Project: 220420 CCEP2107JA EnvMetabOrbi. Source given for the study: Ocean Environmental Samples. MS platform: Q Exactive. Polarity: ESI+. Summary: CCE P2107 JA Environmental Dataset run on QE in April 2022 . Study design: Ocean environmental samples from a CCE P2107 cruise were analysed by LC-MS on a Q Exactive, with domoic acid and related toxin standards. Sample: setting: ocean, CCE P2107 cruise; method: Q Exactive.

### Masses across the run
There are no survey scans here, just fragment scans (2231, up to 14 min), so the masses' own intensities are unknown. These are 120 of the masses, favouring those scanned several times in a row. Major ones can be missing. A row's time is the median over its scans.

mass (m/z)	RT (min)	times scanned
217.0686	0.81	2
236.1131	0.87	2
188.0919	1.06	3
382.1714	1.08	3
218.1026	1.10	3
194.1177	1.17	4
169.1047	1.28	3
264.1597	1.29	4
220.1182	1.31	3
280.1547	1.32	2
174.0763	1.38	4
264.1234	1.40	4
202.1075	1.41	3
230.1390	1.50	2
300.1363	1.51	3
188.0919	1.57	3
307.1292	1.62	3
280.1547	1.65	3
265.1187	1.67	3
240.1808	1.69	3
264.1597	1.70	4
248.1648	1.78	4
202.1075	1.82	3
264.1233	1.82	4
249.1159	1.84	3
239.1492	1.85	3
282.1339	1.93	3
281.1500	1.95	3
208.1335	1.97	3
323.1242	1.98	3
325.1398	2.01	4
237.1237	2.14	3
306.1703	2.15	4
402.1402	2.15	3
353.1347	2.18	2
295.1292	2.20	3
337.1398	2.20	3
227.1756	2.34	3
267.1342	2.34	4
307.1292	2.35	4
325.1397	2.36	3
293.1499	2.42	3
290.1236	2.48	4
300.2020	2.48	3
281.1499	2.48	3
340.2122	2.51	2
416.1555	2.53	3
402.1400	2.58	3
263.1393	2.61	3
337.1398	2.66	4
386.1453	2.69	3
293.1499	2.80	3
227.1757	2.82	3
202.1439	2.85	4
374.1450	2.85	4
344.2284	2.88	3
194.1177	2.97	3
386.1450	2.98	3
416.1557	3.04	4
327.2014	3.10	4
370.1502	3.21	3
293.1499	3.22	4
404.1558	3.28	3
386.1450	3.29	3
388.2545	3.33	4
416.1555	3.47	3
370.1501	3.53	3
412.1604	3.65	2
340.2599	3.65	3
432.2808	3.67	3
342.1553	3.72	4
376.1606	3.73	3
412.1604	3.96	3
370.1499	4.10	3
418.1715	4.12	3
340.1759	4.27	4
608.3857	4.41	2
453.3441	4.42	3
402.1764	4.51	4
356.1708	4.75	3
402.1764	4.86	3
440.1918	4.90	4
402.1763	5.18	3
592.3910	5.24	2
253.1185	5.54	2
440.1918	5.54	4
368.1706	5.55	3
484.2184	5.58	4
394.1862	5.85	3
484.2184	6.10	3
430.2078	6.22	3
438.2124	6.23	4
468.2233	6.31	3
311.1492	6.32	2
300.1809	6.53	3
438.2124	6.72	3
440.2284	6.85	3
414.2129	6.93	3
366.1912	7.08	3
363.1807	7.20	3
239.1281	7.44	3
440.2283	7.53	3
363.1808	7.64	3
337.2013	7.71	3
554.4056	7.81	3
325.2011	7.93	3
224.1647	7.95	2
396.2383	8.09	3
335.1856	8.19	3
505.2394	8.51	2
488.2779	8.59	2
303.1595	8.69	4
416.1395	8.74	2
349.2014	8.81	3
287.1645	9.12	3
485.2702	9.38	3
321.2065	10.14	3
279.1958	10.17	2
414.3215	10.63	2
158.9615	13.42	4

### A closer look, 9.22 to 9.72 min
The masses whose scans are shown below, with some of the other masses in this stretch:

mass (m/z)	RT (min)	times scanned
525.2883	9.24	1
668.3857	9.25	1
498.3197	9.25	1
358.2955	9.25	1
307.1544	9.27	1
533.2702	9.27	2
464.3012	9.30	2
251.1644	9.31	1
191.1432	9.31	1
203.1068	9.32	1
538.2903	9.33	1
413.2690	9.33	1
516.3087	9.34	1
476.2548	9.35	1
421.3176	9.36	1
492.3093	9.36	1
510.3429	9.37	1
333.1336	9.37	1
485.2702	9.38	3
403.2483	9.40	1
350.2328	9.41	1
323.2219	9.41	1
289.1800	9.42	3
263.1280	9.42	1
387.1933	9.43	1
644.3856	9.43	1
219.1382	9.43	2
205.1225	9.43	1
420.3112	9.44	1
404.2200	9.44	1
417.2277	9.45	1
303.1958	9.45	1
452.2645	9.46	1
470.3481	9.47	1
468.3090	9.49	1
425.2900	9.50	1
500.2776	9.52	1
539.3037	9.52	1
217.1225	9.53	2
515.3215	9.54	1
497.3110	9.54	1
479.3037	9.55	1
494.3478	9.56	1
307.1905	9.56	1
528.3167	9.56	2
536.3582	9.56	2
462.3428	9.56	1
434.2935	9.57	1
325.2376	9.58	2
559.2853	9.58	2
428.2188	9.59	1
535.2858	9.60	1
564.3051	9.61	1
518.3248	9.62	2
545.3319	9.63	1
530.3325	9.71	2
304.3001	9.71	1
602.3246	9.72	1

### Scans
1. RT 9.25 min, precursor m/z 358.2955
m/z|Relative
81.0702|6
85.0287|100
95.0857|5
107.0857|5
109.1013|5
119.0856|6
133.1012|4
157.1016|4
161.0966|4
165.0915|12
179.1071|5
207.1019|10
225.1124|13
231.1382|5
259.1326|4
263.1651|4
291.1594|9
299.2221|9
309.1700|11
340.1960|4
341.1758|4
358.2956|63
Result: Lipid: CAR 13:0 (C20H39NO4, [M+H]+).
Assigned peaks: 358.2956: precursor; 299.2221: C17H31O4+ loss of C3H9N; 179.1071: C11H15O2+; 165.0915: C10H13O2+; 161.0966: C11H13O+; 157.1016: C12H13+; 119.0856: C9H11+; 109.1013: C8H13+; 107.0857: C8H11+; 95.0857: C7H11+; 85.0287: C4H5O2+; 81.0702: C6H9+

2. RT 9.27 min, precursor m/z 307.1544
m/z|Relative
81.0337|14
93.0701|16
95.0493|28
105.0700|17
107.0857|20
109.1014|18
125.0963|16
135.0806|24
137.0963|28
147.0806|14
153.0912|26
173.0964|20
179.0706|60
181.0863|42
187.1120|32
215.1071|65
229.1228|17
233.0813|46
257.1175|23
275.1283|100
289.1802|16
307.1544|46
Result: C17H23O5+; most likely C17H22O5 as [M+H]+. No structure assigned.
Assigned peaks: 307.1544: precursor; 275.1283: C16H19O4+ loss of CH4O; 257.1175: C16H17O3+; 233.0813: C13H13O4+ loss of C4H10O; 229.1228: C15H17O2+ loss of C2H6O3; 215.1071: C14H15O2+ loss of C3H8O3; 187.1120: C13H15O+ loss of C4H8O4; 181.0863: C10H13O3+ loss of C7H10O2; 179.0706: C10H11O3+ loss of C7H12O2; 173.0964: C12H13O+ loss of C5H10O4; 153.0912: C9H13O2+ loss of C8H10O3; 147.0806: C10H11O+ loss of C7H12O4; 137.0963: C9H13O+ loss of C8H10O4; 135.0806: C9H11O+ loss of C8H12O4; 125.0963: C8H13O+ loss of C9H10O4; 109.1014: C8H13+ loss of C9H10O5; 107.0857: C8H11+; 105.0700: C8H9+; 95.0493: C6H7O+; 93.0701: C7H9+; 81.0337: C5H5O+

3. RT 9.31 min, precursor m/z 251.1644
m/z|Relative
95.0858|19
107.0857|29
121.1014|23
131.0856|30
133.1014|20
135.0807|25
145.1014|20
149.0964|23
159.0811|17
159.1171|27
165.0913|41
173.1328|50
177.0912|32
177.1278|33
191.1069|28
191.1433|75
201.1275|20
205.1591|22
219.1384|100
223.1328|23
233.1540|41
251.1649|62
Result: C15H23O3+; most likely C15H22O3 as [M+H]+. No structure assigned.
Assigned peaks: 251.1649: precursor; 233.1540: C15H21O2+ loss of H2O; 223.1328: C13H19O3+ loss of C2H4; 219.1384: C14H19O2+ loss of CH4O; 205.1591: C14H21O+ loss of CH2O2; 201.1275: C14H17O+; 191.1433: C13H19O+ loss of C2H4O2; 191.1069: C12H15O2+ loss of C3H8O; 177.1278: C12H17O+ loss of C3H6O2; 177.0912: C11H13O2+ loss of C4H10O; 173.1328: C13H17+ loss of C2H6O3; 165.0913: C10H13O2+ loss of C5H10O; 159.1171: C12H15+ loss of C3H8O3; 149.0964: C10H13O+ loss of C5H10O2; 135.0807: C9H11O+ loss of C6H12O2; 131.0856: C10H11+ loss of C5H12O3; 107.0857: C8H11+ loss of C7H12O3; 95.0858: C7H11+ loss of C8H12O3

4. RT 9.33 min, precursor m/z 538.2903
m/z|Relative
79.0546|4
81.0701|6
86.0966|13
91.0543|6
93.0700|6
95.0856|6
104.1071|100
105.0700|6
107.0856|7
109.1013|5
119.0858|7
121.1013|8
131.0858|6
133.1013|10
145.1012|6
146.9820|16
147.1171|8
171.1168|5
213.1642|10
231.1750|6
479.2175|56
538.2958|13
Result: A weak lead: LPC 18:4, C26H46NO7P, [M+Na]+.
Assigned peaks: 538.2958: precursor; 479.2175: C23H37NaO7P+ loss of C3H9N; 231.1750: C16H23O+; 213.1642: C16H21+; 171.1168: C13H15+; 147.1171: C11H15+; 146.9820: C2H5NaO4P+; 131.0858: C10H11+; 119.0858: C9H11+; 109.1013: C8H13+; 107.0856: C8H11+; 105.0700: C8H9+; 104.1071: C5H14NO+; 95.0856: C7H11+; 93.0700: C7H9+; 91.0543: C7H7+; 86.0966: C5H12N+; 81.0701: C6H9+

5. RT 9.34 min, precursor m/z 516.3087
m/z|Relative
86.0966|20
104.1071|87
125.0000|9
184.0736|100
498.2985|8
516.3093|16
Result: Appears at about the same time as scan 4, and together they fit one molecule, C26H46NO7P, as [M+Na]+ there and [M+H]+ here. Fragments are those of a lysophosphatidylcholine. Mass fits LPC 18:4, C26H46NO7P, as [M+H]+.
Assigned peaks: 516.3093: precursor; 498.2985: C26H45NO6P+ loss of H2O; 184.0736: C5H15NO4P+; 125.0000: C2H6O4P+; 104.1071: C5H14NO+; 86.0966: C5H12N+

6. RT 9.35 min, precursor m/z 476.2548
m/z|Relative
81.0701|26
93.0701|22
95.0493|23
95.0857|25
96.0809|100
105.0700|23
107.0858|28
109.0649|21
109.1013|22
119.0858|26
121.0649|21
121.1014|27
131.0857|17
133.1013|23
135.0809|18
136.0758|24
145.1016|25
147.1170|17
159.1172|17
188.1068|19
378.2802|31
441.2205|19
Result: Fragments with one fitting formula: 159.1172 C12H15+, 147.1170 C11H15+, 136.0758 C8H10NO+, 135.0809 C9H11O+, 131.0857 C10H11+, 121.0649 C8H9O+, 119.0858 C9H11+, 109.1013 C8H13+, 109.0649 C7H9O+, 107.0858 C8H11+, 105.0700 C8H9+, 96.0809 C6H10N+, 95.0857 C7H11+, 95.0493 C6H7O+, 93.0701 C7H9+, 81.0701 C6H9+. Possible markers: 136.0758 (tyrosine immonium).

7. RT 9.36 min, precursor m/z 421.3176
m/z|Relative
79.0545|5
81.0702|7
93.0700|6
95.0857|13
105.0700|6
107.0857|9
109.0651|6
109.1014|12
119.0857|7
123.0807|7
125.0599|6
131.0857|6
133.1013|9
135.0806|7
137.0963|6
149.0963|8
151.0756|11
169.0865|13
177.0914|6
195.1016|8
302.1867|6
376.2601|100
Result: Neutral losses: C2H7N to 376.2601. Formula candidates: C23H41N4O3+, score 0.71. The first would be C23H40N4O3 as [M+H]+. If C23H41N4O3+: assigned ions: 376.2601 C21H34N3O3+, 195.1016 C11H15O3+, 177.0914 C11H13O2+, 169.0865 C9H13O3+, 151.0756 C9H11O2+, 149.0963 C10H13O+, 137.0963 C9H13O+, 135.0806 C9H11O+, 131.0857 C10H11+, 125.0599 C7H9O2+, 123.0807 C8H11O+, 119.0857 C9H11+, 109.1014 C8H13+, 109.0651 C7H9O+, 107.0857 C8H11+, 105.0700 C8H9+, 95.0857 C7H11+, 93.0700 C7H9+, 81.0702 C6H9+, 79.0545 C6H7+.

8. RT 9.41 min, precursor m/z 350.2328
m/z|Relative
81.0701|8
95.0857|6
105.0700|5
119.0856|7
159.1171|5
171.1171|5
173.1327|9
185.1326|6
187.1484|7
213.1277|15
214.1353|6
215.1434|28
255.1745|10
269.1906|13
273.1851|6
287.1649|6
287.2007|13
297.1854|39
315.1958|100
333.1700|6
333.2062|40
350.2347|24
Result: C20H32NO4+; most likely C20H28O4 as [M+NH4]+. No structure assigned.
Assigned peaks: 350.2347: precursor; 333.2062: C20H29O4+ loss of NH3; 315.1958: C20H27O3+ loss of H2O + NH3; 297.1854: C20H25O2+ loss of 2 H2O + NH3; 287.2007: C19H27O2+ loss of CH5NO2; 287.1649: C18H23O3+; 273.1851: C18H25O2+ loss of C2H7NO2; 269.1906: C19H25O+; 255.1745: C18H23O+; 215.1434: C15H19O+ loss of C5H13NO3; 187.1484: C14H19+ loss of C6H13NO4; 185.1326: C14H17+ loss of C6H15NO4; 173.1327: C13H17+ loss of C7H15NO4; 171.1171: C13H15+ loss of C7H17NO4; 159.1171: C12H15+ loss of C8H17NO4; 119.0856: C9H11+; 105.0700: C8H9+; 95.0857: C7H11+; 81.0701: C6H9+

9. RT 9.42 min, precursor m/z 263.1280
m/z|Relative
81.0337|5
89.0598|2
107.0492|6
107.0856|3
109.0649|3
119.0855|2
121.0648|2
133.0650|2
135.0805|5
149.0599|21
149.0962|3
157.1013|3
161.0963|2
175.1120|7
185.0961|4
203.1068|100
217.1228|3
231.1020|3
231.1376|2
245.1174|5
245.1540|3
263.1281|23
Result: The ion is C15H19O4+.
Assigned peaks: 263.1281: precursor; 245.1174: C15H17O3+ loss of H2O; 203.1068: C13H15O2+ loss of C2H4O2; 185.0961: C13H13O+ loss of C2H6O3; 175.1120: C12H15O+ loss of C3H4O3; 149.0599: C9H9O2+ loss of C6H10O2; 135.0805: C9H11O+ loss of C6H8O3; 107.0492: C7H7O+ loss of C8H12O3; 81.0337: C5H5O+ loss of C10H14O3

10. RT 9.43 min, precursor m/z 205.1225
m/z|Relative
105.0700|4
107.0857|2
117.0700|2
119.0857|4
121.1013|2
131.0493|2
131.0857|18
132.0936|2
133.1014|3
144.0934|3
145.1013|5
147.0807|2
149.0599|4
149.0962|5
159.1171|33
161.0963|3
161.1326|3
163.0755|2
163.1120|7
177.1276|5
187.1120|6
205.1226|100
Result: The ion is C13H17O2+.
Assigned peaks: 205.1226: precursor; 187.1120: C13H15O+ loss of H2O; 177.1276: C12H17O+ loss of CO; 163.1120: C11H15O+ loss of C2H2O; 163.0755: C10H11O2+ loss of C3H6; 161.1326: C12H17+ loss of CO2; 161.0963: C11H13O+ loss of C2H4O; 159.1171: C12H15+ loss of CH2O2; 149.0962: C10H13O+ loss of C3H4O; 149.0599: C9H9O2+ loss of C4H8; 147.0807: C10H11O+ loss of C3H6O; 131.0857: C10H11+ loss of C3H6O2; 131.0493: C9H7O+ loss of C4H10O; 119.0857: C9H11+ loss of C4H6O2; 117.0700: C9H9+ loss of C4H8O2; 107.0857: C8H11+ loss of C5H6O2; 105.0700: C8H9+ loss of C5H8O2

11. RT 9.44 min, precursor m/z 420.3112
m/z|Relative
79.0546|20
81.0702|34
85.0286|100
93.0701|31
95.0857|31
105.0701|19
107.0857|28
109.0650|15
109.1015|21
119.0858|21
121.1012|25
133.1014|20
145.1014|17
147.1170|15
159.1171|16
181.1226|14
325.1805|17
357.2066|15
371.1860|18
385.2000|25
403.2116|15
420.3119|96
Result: C25H42NO4+; most likely C25H38O4 as [M+NH4]+. No structure assigned.
Possible structures for C25H38O4 [M+NH4]+ (probability): terpestacin, CC1=CCC2(C)C(=O)C(O)=C(C(C)CO)C2CC=C(C)C(O)CCC(C)=CCC1, p=27%; CCC1=CCC(=O)OC1C=CC(CC)C(O)CC(O)C=CC=CC1CCCCC1, p=5%; not listed, p=68%
Assigned peaks: 420.3119: precursor; 181.1226: C11H17O2+; 159.1171: C12H15+; 147.1170: C11H15+; 119.0858: C9H11+; 109.1015: C8H13+; 109.0650: C7H9O+; 107.0857: C8H11+; 105.0701: C8H9+; 95.0857: C7H11+; 93.0701: C7H9+; 85.0286: C4H5O2+; 81.0702: C6H9+; 79.0546: C6H7+

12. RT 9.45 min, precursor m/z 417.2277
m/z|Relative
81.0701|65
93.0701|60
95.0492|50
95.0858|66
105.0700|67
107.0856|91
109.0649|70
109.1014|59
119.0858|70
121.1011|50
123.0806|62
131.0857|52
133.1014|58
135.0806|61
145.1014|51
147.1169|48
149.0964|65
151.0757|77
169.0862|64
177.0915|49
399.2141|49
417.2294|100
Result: Best ion formula, uncertain: C24H33O6+. This spectrum alone may not be enough to confirm it.
Assigned peaks: 417.2294: precursor; 177.0915: C11H13O2+; 169.0862: C9H13O3+; 151.0757: C9H11O2+; 149.0964: C10H13O+; 147.1169: C11H15+; 135.0806: C9H11O+; 131.0857: C10H11+; 123.0806: C8H11O+; 119.0858: C9H11+; 109.1014: C8H13+; 109.0649: C7H9O+; 107.0856: C8H11+; 105.0700: C8H9+; 95.0858: C7H11+; 95.0492: C6H7O+; 93.0701: C7H9+; 81.0701: C6H9+

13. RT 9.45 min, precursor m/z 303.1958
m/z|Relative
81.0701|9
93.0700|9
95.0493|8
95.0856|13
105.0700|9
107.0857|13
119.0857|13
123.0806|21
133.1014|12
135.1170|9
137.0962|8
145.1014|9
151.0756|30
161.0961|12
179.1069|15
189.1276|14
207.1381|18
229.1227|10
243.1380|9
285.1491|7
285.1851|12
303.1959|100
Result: The ion is C19H27O3+.
Assigned peaks: 303.1959: precursor; 285.1851: C19H25O2+ loss of H2O; 243.1380: C16H19O2+ loss of C3H8O; 229.1227: C15H17O2+ loss of C4H10O; 207.1381: C13H19O2+ loss of C6H8O; 189.1276: C13H17O+ loss of C6H10O2; 179.1069: C11H15O2+ loss of C8H12O; 161.0961: C11H13O+ loss of C8H14O2; 151.0756: C9H11O2+ loss of C10H16O; 137.0962: C9H13O+ loss of C10H14O2; 135.1170: C10H15+ loss of C9H12O3; 123.0806: C8H11O+ loss of C11H16O2; 119.0857: C9H11+ loss of C10H16O3; 107.0857: C8H11+ loss of C11H16O3; 105.0700: C8H9+ loss of C11H18O3; 95.0856: C7H11+; 95.0493: C6H7O+; 93.0700: C7H9+; 81.0701: C6H9+

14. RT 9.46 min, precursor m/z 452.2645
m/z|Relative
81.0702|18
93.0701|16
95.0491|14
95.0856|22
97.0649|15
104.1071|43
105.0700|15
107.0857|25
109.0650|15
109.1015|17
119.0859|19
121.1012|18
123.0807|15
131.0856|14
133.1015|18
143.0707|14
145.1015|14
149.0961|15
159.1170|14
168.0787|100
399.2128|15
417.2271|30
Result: Best ion formula, uncertain: C24H38NO7+.
Assigned peaks: 417.2271: C24H33O6+ loss of H2O + NH3; 168.0787: C9H12O3+•; 159.1170: C12H15+; 149.0961: C10H13O+; 143.0707: C7H11O3+; 131.0856: C10H11+; 123.0807: C8H11O+; 119.0859: C9H11+; 109.1015: C8H13+; 109.0650: C7H9O+; 107.0857: C8H11+; 105.0700: C8H9+; 97.0649: C6H9O+; 95.0856: C7H11+; 95.0491: C6H7O+; 93.0701: C7H9+; 81.0702: C6H9+

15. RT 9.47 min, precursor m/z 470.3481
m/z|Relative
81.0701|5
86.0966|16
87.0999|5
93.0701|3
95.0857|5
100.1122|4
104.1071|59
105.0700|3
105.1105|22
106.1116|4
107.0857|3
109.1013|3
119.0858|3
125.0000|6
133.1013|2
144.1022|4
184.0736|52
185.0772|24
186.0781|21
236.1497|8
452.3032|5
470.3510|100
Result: Level 3: LDGTS 16:2 | C26H47NO6 | [M+H]+. Double-bond position and branching are not determined.
Assigned peaks: 470.3510: precursor; 236.1497: C10H22NO5+; 144.1022: C7H14NO2+; 119.0858: C9H11+; 109.1013: C8H13+; 107.0857: C8H11+; 105.0700: C8H9+; 100.1122: C6H14N+; 95.0857: C7H11+; 93.0701: C7H9+; 81.0701: C6H9+

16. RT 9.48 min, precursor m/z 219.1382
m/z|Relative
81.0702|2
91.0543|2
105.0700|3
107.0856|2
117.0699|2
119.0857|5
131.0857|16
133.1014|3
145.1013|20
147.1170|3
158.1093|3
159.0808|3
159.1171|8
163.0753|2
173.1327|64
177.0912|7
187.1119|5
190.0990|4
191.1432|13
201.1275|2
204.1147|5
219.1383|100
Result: The ion is C14H19O2+.
Assigned peaks: 219.1383: precursor; 191.1432: C13H19O+ loss of CO; 187.1119: C13H15O+ loss of CH4O; 177.0912: C11H13O2+ loss of C3H6; 173.1327: C13H17+ loss of CH2O2; 159.1171: C12H15+ loss of C2H4O2; 147.1170: C11H15+ loss of C3H4O2; 131.0857: C10H11+ loss of C4H8O2; 119.0857: C9H11+ loss of C5H8O2; 105.0700: C8H9+ loss of C6H10O2

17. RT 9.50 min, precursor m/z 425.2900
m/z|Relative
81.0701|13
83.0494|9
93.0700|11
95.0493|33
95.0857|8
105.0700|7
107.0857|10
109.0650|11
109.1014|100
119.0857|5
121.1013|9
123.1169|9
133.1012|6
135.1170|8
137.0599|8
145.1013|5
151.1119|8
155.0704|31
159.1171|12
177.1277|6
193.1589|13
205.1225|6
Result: The ion is C24H41O6+.
Assigned peaks: 205.1225: C13H17O2+; 193.1589: C13H21O+; 177.1277: C12H17O+; 159.1171: C12H15+; 155.0704: C8H11O3+; 151.1119: C10H15O+; 137.0599: C8H9O2+; 135.1170: C10H15+; 123.1169: C9H15+; 119.0857: C9H11+; 109.1014: C8H13+; 109.0650: C7H9O+; 107.0857: C8H11+; 105.0700: C8H9+; 95.0857: C7H11+; 95.0493: C6H7O+; 93.0700: C7H9+; 83.0494: C5H7O+; 81.0701: C6H9+

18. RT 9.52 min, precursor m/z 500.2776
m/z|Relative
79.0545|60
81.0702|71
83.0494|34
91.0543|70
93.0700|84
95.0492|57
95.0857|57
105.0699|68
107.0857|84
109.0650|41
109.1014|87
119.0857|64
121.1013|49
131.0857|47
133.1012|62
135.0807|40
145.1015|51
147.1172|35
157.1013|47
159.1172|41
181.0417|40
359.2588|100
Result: Lipid: LPE 20:5 (C25H42NO7P, [M+H]+). The chain is known only by its carbons and double bonds.
Assigned peaks: 359.2588: C23H35O3+ loss of C2H8NO4P; 159.1172: C12H15+; 157.1013: C12H13+; 147.1172: C11H15+; 135.0807: C9H11O+; 131.0857: C10H11+; 119.0857: C9H11+; 109.1014: C8H13+; 109.0650: C7H9O+; 107.0857: C8H11+; 105.0699: C8H9+; 95.0857: C7H11+; 95.0492: C6H7O+; 93.0700: C7H9+; 91.0543: C7H7+; 83.0494: C5H7O+; 81.0702: C6H9+; 79.0545: C6H7+

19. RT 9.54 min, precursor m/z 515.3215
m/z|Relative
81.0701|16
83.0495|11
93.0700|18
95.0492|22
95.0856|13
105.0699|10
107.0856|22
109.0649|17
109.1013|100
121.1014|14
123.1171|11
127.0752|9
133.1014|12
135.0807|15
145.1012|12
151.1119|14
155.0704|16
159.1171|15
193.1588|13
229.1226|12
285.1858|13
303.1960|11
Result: The ion is C27H47O9+. Another ion of the same compound would help confirm this.
Assigned peaks: 229.1226: C15H17O2+; 193.1588: C13H21O+; 159.1171: C12H15+; 155.0704: C8H11O3+; 151.1119: C10H15O+; 135.0807: C9H11O+; 127.0752: C7H11O2+; 123.1171: C9H15+; 109.1013: C8H13+; 109.0649: C7H9O+; 107.0856: C8H11+; 105.0699: C8H9+; 95.0856: C7H11+; 95.0492: C6H7O+; 93.0700: C7H9+; 83.0495: C5H7O+; 81.0701: C6H9+

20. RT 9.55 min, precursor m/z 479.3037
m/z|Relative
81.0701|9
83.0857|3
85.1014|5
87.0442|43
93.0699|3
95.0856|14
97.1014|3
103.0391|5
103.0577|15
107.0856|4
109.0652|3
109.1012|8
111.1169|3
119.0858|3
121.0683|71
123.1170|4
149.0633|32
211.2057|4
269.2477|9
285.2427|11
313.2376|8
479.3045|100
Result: Formula candidates: C24H47O7S+, score 0.75. The first would be C24H46O7S as [M+H]+. If C24H47O7S+: fragment formulas: 313.2376 C18H33O4+, 285.2427 C17H33O3+, 269.2477 C17H33O2+, 211.2057 C14H27O+, 149.0633 C6H13O2S+, 123.1170 C9H15+, 121.0683 C5H13OS+, 119.0858 C9H11+, 111.1169 C8H15+, 109.1012 C8H13+, 107.0856 C8H11+, 103.0577 C5H11S+, 103.0391 C4H7O3+, 97.1014 C7H13+, 95.0856 C7H11+, 87.0442 C4H7O2+, 85.1014 C6H13+, 81.0701 C6H9+.

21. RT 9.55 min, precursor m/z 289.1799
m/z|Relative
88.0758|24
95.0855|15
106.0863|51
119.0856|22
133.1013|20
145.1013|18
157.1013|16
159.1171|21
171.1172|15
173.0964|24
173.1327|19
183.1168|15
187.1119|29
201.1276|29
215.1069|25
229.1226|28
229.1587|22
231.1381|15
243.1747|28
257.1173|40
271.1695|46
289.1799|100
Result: Best ion formula, uncertain: C18H25O3+.
Assigned peaks: 289.1799: precursor; 271.1695: C18H23O2+ loss of H2O; 243.1747: C17H23O+ loss of CH2O2; 231.1381: C15H19O2+ loss of C3H6O; 229.1587: C16H21O+ loss of C2H4O2; 229.1226: C15H17O2+ loss of C3H8O; 215.1069: C14H15O2+ loss of C4H10O; 201.1276: C14H17O+ loss of C4H8O2; 187.1119: C13H15O+ loss of C5H10O2; 183.1168: C14H15+ loss of C4H10O3; 173.1327: C13H17+ loss of C5H8O3; 173.0964: C12H13O+ loss of C6H12O2; 171.1172: C13H15+ loss of C5H10O3; 159.1171: C12H15+ loss of C6H10O3; 157.1013: C12H13+ loss of C6H12O3; 119.0856: C9H11+ loss of C9H14O3; 95.0855: C7H11+ loss of C11H14O3

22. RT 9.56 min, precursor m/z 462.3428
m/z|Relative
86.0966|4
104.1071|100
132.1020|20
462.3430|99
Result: The ion is C24H48NO7+.
Assigned peaks: 462.3430: precursor; 132.1020: C6H14NO2+; 104.1071: C5H14NO+

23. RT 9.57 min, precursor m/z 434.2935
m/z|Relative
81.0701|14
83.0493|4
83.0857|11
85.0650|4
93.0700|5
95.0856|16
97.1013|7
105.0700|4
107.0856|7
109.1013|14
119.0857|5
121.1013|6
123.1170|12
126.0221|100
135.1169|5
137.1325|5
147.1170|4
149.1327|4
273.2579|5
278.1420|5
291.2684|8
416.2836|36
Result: A weak lead: FA 20:1;O amide of taurine, C22H43NO5S, [M+H]+.
Assigned peaks: 416.2836: C22H42NO4S+ loss of H2O; 291.2684: C20H35O+; 278.1420: C12H24NO4S+ loss of C10H20O; 273.2579: C20H33+; 149.1327: C11H17+; 147.1170: C11H15+; 137.1325: C10H17+; 135.1169: C10H15+; 126.0221: C2H8NO3S+; 123.1170: C9H15+; 119.0857: C9H11+; 109.1013: C8H13+; 107.0856: C8H11+; 97.1013: C7H13+; 95.0856: C7H11+; 93.0700: C7H9+; 85.0650: C5H9O+; 83.0857: C6H11+; 81.0701: C6H9+

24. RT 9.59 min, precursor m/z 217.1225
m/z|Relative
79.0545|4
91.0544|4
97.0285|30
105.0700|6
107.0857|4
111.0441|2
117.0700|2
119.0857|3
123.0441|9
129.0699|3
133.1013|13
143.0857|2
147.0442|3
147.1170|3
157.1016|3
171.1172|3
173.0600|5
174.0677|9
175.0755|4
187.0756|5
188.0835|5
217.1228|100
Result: The ion is C14H17O2+.
Assigned peaks: 217.1228: precursor; 188.0835: C12H12O2+•; 187.0756: C12H11O2+ loss of C2H6; 175.0755: C11H11O2+ loss of C3H6; 174.0677: C11H10O2+•; 173.0600: C11H9O2+ loss of C3H8; 171.1172: C13H15+ loss of CH2O2; 157.1016: C12H13+ loss of C2H4O2; 147.1170: C11H15+ loss of C3H2O2; 147.0442: C9H7O2+ loss of C5H10; 143.0857: C11H11+ loss of C3H6O2; 129.0699: C10H9+ loss of C4H8O2; 123.0441: C7H7O2+ loss of C7H10; 119.0857: C9H11+ loss of C5H6O2; 117.0700: C9H9+ loss of C5H8O2; 111.0441: C6H7O2+ loss of C8H10; 107.0857: C8H11+ loss of C6H6O2; 105.0700: C8H9+ loss of C6H8O2; 97.0285: C5H5O2+ loss of C9H12; 91.0544: C7H7+ loss of C7H10O2; 79.0545: C6H7+ loss of C8H10O2

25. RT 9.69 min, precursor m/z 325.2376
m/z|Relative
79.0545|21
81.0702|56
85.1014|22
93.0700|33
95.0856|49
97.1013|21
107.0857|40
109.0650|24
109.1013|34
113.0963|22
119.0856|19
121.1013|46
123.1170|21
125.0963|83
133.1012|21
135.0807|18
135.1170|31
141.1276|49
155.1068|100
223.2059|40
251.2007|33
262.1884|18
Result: Best ion formula, uncertain: C19H33O4+.
Assigned peaks: 251.2007: C16H27O2+ loss of C3H6O2; 223.2059: C15H27O+ loss of C4H6O3; 155.1068: C9H15O2+ loss of C10H18O2; 141.1276: C9H17O+ loss of C10H16O3; 135.1170: C10H15+ loss of C9H18O4; 135.0807: C9H11O+ loss of C10H22O3; 125.0963: C8H13O+; 123.1170: C9H15+; 119.0856: C9H11+; 113.0963: C7H13O+; 109.1013: C8H13+; 109.0650: C7H9O+; 107.0857: C8H11+; 97.1013: C7H13+; 95.0856: C7H11+; 93.0700: C7H9+; 85.1014: C6H13+; 81.0702: C6H9+; 79.0545: C6H7+

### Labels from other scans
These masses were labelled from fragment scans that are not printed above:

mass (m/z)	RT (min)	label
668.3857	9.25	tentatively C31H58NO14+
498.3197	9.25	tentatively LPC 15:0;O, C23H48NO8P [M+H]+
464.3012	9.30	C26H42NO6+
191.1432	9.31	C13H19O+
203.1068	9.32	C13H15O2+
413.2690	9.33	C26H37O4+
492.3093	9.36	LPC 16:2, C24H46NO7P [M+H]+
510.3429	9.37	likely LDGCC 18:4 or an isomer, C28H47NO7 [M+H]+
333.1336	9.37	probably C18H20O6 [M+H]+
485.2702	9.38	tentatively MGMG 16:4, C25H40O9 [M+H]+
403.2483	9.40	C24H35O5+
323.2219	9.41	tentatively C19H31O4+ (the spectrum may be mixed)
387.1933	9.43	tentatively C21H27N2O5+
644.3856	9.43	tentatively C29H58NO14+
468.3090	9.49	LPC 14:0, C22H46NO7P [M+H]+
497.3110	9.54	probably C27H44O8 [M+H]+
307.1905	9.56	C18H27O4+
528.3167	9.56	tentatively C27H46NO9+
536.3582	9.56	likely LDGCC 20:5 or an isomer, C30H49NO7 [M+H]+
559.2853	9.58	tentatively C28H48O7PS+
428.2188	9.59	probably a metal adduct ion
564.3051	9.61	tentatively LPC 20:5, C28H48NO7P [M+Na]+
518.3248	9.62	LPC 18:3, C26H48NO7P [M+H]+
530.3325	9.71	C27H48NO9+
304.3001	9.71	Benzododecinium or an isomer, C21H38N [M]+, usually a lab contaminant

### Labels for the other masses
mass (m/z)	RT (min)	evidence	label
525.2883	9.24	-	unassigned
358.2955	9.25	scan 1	CAR 13:0, C20H39NO4 [M+H]+
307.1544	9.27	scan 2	probably C17H22O5 [M+H]+
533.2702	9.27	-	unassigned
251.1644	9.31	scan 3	probably C15H22O3 [M+H]+
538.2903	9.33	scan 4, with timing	probably [M+Na]+ of the molecule that gives 516.3087 (LPC 18:4)
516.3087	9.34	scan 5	LPC 18:4, C26H46NO7P [M+H]+
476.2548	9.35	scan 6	unassigned
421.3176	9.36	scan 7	unassigned
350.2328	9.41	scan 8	probably C20H28O4 [M+NH4]+
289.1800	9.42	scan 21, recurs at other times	tentatively C18H25O3+ (perhaps background, or a peak's tail)
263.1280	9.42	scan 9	C15H19O4+
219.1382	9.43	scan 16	C14H19O2+
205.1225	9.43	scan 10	C13H17O2+
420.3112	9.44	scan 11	probably C25H38O4 [M+NH4]+
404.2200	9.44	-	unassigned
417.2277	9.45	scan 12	tentatively C24H33O6+
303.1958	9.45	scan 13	C19H27O3+
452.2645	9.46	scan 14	tentatively C24H38NO7+
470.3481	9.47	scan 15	LDGTS 16:2, C26H47NO6 [M+H]+
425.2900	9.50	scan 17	C24H41O6+
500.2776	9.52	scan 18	LPE 20:5, C25H42NO7P [M+H]+
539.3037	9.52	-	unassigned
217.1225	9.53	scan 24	C14H17O2+
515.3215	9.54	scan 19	probably C27H47O9+
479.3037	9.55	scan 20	unassigned
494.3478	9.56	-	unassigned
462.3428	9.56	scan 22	C24H48NO7+
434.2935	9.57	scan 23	tentatively FA 20:1;O amide of taurine, C22H43NO5S [M+H]+
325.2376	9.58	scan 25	tentatively C19H33O4+
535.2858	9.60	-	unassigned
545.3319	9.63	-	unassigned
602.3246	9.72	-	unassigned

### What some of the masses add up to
- At 9.34 min, 2 masses probably come from one molecule, LPC 18:4 (C26H46NO7P): 516.3087 [M+H]+ and 538.2903 [M+Na]+.